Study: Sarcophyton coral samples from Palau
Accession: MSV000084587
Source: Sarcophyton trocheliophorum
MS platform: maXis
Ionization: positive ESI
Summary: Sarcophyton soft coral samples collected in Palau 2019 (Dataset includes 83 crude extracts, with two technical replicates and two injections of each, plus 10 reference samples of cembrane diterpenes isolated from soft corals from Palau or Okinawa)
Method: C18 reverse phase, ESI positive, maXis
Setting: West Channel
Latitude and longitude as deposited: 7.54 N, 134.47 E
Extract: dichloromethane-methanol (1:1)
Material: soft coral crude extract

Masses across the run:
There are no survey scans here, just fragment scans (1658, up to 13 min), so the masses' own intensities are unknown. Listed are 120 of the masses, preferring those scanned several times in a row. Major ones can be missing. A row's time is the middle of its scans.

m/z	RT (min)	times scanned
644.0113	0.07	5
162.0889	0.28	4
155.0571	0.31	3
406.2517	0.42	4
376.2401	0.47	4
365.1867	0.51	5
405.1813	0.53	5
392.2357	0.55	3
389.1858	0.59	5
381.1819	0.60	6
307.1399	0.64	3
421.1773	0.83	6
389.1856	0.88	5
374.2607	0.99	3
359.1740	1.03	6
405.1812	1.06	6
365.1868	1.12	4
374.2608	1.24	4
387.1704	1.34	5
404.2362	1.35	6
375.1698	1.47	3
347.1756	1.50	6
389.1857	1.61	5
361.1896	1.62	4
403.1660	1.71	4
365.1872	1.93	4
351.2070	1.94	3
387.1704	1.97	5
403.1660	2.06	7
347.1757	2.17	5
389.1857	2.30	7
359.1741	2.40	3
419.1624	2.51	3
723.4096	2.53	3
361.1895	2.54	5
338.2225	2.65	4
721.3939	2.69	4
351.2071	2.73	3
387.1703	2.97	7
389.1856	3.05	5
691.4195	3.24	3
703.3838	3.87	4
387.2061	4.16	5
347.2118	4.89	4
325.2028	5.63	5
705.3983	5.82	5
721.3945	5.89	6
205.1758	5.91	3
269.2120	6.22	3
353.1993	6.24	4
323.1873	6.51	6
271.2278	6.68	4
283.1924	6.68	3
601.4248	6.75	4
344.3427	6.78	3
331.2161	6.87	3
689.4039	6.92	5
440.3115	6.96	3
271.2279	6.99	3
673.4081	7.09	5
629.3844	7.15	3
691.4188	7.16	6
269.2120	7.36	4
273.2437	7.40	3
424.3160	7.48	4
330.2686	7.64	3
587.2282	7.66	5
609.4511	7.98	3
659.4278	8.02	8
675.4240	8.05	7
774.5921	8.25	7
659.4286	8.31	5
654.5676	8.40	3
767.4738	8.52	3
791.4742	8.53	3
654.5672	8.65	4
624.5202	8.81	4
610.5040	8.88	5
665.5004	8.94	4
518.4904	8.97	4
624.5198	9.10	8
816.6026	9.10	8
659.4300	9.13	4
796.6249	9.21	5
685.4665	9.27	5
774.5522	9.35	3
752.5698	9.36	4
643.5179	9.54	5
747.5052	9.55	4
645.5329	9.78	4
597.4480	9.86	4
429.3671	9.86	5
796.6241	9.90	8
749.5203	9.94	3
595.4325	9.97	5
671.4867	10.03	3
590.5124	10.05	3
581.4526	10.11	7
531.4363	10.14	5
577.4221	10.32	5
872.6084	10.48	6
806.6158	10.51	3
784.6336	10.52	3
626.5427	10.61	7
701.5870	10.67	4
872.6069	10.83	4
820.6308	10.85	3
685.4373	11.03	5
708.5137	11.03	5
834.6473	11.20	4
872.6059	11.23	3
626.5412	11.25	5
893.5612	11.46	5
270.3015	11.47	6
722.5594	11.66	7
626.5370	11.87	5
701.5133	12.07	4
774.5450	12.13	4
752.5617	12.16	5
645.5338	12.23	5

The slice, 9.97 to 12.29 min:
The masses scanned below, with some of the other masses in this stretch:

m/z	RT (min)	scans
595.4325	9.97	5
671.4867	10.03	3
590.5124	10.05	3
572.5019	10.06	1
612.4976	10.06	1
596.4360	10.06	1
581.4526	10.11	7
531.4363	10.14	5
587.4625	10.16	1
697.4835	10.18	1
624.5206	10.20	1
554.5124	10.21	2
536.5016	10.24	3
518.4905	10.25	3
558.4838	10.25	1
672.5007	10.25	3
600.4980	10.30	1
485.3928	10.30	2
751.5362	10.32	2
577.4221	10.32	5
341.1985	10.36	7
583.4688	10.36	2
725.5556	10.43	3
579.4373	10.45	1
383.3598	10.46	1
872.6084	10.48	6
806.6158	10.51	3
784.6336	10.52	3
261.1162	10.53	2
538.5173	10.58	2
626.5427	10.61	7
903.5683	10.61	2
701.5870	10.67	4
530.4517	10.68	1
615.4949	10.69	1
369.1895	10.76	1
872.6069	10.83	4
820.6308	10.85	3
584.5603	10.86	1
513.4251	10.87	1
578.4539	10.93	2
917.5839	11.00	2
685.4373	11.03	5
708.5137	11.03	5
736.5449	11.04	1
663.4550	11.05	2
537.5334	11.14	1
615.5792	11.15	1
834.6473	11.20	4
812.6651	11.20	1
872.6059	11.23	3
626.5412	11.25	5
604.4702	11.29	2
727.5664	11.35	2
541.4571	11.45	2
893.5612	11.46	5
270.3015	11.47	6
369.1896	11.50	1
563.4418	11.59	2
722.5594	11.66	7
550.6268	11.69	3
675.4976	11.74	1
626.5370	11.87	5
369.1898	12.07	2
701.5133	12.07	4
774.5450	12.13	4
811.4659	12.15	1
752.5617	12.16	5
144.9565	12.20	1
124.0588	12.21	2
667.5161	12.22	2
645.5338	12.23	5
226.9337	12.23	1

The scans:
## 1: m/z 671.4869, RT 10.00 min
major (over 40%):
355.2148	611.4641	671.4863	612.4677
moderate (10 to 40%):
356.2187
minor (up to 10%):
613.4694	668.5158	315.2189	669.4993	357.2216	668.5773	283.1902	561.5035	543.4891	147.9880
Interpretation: Tentative composition C39H68NaO7+.

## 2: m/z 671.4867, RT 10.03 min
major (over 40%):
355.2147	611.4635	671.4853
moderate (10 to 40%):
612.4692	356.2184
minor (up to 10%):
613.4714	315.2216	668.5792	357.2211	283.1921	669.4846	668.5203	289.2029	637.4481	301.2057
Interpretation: Tentative composition C39H68NaO7+.

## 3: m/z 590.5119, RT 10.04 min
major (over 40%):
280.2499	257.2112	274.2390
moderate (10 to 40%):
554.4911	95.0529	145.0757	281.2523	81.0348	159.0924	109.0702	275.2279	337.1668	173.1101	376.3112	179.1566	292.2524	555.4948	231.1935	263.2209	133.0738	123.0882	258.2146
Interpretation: Precursor loses 2 H2O to 554.4911.

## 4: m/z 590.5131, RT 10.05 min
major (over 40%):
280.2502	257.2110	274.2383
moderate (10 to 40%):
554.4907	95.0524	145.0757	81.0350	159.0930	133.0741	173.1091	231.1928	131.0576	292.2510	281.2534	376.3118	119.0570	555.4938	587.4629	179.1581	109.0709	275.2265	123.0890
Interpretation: Precursor loses 2 H2O to 554.4907.

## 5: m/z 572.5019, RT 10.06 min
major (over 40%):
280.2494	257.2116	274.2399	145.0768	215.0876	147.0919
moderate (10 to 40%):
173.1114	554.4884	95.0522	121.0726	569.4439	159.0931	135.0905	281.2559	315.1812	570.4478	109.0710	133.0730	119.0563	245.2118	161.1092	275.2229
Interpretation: Not annotated.

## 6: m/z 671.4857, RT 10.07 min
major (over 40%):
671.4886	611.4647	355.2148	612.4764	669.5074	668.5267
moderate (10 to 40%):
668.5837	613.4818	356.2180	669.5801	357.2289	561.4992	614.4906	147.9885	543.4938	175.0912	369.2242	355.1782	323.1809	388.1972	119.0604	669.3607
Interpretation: Tentative composition C39H68NaO7+. This scan alone may not settle the call.

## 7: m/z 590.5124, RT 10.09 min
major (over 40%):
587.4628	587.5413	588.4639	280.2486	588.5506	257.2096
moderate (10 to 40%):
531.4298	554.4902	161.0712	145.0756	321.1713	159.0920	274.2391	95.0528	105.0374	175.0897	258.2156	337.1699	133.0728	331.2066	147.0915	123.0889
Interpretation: Precursor loses 2 H2O to 554.4902.

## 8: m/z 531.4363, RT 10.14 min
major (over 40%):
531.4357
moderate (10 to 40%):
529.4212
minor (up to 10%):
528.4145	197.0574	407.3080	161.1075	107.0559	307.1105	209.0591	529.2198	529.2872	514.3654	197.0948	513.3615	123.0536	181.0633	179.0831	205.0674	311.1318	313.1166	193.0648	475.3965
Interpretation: Fragments with one fitting formula: 161.1075 C10H13N2+. Ranked ion formulas (unconfirmed): C29H59N2O6+, score 0.08.

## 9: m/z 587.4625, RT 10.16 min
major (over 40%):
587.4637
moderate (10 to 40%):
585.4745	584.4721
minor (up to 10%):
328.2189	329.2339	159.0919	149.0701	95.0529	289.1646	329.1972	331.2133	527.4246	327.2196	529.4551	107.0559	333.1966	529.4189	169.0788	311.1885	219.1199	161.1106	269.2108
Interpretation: No confident match or formula.

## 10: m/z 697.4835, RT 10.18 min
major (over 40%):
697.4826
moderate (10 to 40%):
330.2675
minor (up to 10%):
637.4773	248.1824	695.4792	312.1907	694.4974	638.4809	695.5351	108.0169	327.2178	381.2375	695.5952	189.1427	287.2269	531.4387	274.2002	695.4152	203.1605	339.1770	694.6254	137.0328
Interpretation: No annotation.

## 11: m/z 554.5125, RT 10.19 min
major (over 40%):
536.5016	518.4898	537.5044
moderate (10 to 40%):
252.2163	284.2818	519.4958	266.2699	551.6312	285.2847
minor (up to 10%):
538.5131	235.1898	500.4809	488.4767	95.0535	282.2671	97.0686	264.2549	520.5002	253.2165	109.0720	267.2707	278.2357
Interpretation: Precursor loses H2O to 536.5016, 2 H2O to 518.4898.

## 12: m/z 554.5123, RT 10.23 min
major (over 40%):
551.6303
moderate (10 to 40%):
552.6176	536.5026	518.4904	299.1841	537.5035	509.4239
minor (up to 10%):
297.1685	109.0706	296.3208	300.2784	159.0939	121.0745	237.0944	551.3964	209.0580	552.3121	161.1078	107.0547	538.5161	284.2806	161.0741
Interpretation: Precursor loses 2 H2O to 518.4904. Fragments with one fitting formula: 161.1078 C10H13N2+.

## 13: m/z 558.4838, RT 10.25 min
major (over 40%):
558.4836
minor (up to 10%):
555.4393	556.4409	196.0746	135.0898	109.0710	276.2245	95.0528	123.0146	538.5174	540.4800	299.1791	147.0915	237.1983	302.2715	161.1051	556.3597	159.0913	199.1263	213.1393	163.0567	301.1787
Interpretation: No annotation.

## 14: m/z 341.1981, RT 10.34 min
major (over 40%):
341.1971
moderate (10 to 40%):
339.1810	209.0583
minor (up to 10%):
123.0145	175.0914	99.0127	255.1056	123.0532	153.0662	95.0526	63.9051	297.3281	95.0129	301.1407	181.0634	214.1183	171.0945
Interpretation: Fragments with one fitting formula: 153.0662 C7H9N2O2+, 95.0129 C5H3O2+.

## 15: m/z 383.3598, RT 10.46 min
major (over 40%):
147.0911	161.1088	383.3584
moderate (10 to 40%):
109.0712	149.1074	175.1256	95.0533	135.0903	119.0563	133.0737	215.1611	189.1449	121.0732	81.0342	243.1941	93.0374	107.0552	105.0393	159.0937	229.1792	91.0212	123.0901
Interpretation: Fragments with one fitting formula: 149.1074 C9H13N2+.

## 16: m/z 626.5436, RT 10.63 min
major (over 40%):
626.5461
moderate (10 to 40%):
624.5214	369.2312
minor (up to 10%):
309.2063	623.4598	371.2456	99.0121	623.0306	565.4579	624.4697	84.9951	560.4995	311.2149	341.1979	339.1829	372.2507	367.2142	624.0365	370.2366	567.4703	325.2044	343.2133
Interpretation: Precursor loses C3H9N to 567.4703.

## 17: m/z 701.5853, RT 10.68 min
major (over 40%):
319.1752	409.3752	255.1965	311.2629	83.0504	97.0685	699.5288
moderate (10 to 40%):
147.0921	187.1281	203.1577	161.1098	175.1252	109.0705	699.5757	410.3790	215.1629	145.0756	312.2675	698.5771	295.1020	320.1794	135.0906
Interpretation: No annotation.

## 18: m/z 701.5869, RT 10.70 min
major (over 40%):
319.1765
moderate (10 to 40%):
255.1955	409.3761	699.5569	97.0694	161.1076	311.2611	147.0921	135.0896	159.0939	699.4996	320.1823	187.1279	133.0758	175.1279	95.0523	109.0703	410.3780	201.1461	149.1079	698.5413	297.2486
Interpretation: Fragments with one fitting formula: 161.1076 C10H13N2+.

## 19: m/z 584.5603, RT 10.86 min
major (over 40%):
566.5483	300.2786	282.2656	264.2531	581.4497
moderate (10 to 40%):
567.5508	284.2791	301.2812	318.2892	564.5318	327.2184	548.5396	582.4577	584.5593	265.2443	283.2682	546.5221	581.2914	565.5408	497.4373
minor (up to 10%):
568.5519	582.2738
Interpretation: Precursor loses H2O to 566.5483, 2 H2O to 548.5396.

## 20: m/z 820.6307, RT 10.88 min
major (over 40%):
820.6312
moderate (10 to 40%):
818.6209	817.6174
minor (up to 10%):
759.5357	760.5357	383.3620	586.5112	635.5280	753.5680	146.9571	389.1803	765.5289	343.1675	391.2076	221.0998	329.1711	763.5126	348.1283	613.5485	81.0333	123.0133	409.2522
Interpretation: Fragments with one fitting formula: 81.0333 C5H5O+.

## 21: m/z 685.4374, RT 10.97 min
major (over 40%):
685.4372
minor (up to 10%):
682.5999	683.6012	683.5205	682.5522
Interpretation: Ion formula C42H63NaO4P+; adduct and structure open. This ion alone may not settle the call.

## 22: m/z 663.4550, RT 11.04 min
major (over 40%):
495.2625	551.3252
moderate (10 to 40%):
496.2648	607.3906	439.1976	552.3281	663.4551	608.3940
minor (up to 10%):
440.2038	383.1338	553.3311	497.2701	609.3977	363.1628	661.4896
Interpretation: Ion formula C42H64O4P+; adduct and structure open. This scan alone may not settle the call.

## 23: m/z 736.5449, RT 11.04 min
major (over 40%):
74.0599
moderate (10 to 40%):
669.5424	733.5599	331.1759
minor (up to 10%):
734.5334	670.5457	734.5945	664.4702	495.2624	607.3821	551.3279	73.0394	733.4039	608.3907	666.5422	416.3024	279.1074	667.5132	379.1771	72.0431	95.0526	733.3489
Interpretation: Fragments with one fitting formula: 74.0599 C3H8NO+, 73.0394 C2H5N2O+.

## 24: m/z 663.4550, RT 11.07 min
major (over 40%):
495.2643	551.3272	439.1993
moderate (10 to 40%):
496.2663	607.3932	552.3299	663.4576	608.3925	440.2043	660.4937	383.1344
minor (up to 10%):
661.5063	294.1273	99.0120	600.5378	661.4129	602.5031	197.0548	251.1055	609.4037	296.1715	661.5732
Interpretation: Likely Tris(2,4-di-tert-butylphenyl)phosphate, CC(C)(C)c1ccc(OP(=O)(Oc2ccc(C(C)(C)C)cc2C(C)(C)C)Oc2ccc(C(C)(C)C)cc2C(C)(C)C)c(C(C)(C)C)c1 (C42H63O4P, [M+H]+).
Peak formulas, by exact mass: 495.2643 C30H40O4P+; 551.3272 C34H48O4P+; 607.3932 C38H56O4P+; 663.4576 C42H64O4P+ precursor
Chance of each structure for C42H63O4P [M+H]+: Tris(2,4-di-tert-butylphenyl)phosphate, CC(C)(C)c1ccc(OP(=O)(Oc2ccc(C(C)(C)C)cc2C(C)(C)C)Oc2ccc(C(C)(C)C)cc2C(C)(C)C)c(C(C)(C)C)c1 81%; something else 19%

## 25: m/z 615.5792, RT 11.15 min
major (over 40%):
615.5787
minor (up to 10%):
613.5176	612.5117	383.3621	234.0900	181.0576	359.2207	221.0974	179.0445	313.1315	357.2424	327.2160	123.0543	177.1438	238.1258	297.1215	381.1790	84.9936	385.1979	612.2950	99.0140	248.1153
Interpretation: Likely inorganic or metal-containing ion. This scan alone may not settle the call.

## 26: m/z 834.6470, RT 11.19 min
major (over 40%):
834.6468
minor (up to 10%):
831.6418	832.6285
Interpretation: Tentative composition C47H89NNaO9+. This ion alone may not settle the call.

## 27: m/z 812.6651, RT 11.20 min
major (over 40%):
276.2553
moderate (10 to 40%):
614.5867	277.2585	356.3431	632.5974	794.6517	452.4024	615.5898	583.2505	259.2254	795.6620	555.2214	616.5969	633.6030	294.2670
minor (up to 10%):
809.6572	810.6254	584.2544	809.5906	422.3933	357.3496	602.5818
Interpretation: Tentative composition C47H90NO9+.

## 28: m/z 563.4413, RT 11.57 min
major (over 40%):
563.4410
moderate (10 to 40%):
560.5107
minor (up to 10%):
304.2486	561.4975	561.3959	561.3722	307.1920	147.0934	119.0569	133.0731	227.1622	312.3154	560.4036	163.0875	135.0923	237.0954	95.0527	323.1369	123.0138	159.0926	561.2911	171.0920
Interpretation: Fragments with one fitting formula: 171.0920 C11H11N2+.

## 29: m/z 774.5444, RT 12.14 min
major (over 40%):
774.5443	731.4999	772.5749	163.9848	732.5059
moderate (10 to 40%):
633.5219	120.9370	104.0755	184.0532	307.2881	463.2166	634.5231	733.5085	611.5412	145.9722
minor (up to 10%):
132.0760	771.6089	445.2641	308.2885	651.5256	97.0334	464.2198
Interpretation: A weak lead: PE O-38:5, C43H78NO7P, [M+Na]+. This ion alone may not settle the call.
Peak formulas, by exact mass: 611.5412 C41H71O3+; 731.4999 C41H73NaO7P+; 732.5059 C41H74NaO7P+•; 774.5443 C43H78NNaO7P+ precursor

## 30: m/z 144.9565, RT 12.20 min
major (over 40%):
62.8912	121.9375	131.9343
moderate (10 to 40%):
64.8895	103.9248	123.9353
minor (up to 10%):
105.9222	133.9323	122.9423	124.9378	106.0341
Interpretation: Likely inorganic or metal-containing ion.

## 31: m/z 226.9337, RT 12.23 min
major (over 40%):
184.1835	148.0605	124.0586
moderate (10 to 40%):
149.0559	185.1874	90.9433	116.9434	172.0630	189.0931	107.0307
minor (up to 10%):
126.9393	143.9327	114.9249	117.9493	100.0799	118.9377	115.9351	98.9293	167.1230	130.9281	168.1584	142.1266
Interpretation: Likely inorganic or metal-containing ion. This scan alone may not settle the call.

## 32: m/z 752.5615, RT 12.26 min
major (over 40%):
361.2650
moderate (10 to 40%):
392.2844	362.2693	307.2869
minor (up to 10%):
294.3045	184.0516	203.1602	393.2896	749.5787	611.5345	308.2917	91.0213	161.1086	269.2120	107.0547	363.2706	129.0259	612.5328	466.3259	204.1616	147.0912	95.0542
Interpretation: Comes out with scan 29, and the two masses fit one molecule, C43H78NO7P, as [M+Na]+ there and [M+H]+ here. A weak lead: PE O-38:5, C43H78NO7P, [M+H]+. This scan alone may not settle the call.
Peak formulas, by exact mass: 269.2120 C16H29O3+

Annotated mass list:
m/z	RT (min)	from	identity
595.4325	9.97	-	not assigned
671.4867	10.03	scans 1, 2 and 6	tentatively C39H68NaO7+
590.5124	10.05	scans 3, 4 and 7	not assigned
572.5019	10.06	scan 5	not assigned
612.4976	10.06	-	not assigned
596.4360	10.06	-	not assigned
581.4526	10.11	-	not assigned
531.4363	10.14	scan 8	not assigned
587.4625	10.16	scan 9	not assigned
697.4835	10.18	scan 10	not assigned
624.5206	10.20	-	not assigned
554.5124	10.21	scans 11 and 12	not assigned
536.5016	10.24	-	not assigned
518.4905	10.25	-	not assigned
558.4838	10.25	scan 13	not assigned
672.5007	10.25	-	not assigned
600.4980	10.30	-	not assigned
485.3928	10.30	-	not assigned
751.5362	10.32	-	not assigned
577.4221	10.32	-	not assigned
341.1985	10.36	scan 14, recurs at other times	not assigned (perhaps background, or a peak's tail)
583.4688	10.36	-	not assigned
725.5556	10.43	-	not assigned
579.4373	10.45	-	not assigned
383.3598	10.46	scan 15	not assigned
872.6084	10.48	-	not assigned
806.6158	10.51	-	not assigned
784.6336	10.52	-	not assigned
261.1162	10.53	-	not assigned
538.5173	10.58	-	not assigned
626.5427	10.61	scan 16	not assigned
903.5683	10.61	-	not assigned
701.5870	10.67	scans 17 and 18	not assigned
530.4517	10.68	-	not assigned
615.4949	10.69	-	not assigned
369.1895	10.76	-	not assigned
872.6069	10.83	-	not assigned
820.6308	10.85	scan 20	not assigned
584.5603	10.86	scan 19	not assigned
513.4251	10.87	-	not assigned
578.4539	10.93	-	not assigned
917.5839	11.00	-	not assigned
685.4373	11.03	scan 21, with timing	probably [M+Na]+ of the molecule that gives 663.4550 (likely Tris(2,4-di-tert-butylphenyl)phosphate), usually a lab contaminant
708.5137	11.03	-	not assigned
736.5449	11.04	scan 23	not assigned
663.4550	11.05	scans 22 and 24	likely Tris(2,4-di-tert-butylphenyl)phosphate, C42H63O4P [M+H]+, usually a lab contaminant
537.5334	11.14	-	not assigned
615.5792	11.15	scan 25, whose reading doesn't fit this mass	not assigned
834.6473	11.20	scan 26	tentatively C47H89NNaO9+
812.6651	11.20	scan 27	tentatively C47H90NO9+
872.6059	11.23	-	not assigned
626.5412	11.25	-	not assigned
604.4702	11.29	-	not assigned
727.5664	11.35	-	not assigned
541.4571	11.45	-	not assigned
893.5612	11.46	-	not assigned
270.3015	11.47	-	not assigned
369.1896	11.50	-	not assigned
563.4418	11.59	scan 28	not assigned
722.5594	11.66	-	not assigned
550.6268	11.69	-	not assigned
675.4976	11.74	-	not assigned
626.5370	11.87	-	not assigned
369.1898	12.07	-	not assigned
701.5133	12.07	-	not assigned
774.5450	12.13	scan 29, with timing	probably [M+Na]+ of the molecule that gives 752.5617 (tentatively PE O-38:5)
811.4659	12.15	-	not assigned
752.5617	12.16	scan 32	tentatively PE O-38:5, C43H78NO7P [M+H]+
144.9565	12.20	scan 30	probably an inorganic or metal-containing ion
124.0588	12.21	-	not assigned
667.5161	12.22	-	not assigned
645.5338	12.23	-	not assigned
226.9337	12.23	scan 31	probably an inorganic or metal-containing ion

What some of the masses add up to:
- At 11.05 min, 2 masses probably come from one molecule, likely Tris(2,4-di-tert-butylphenyl)phosphate (C42H63O4P), usually a lab contaminant: 663.4550 [M+H]+ and 685.4373 [M+Na]+.
- At 12.16 min, 2 masses probably come from one molecule, tentatively PE O-38:5 (C43H78NO7P): 752.5617 [M+H]+ and 774.5450 [M+Na]+.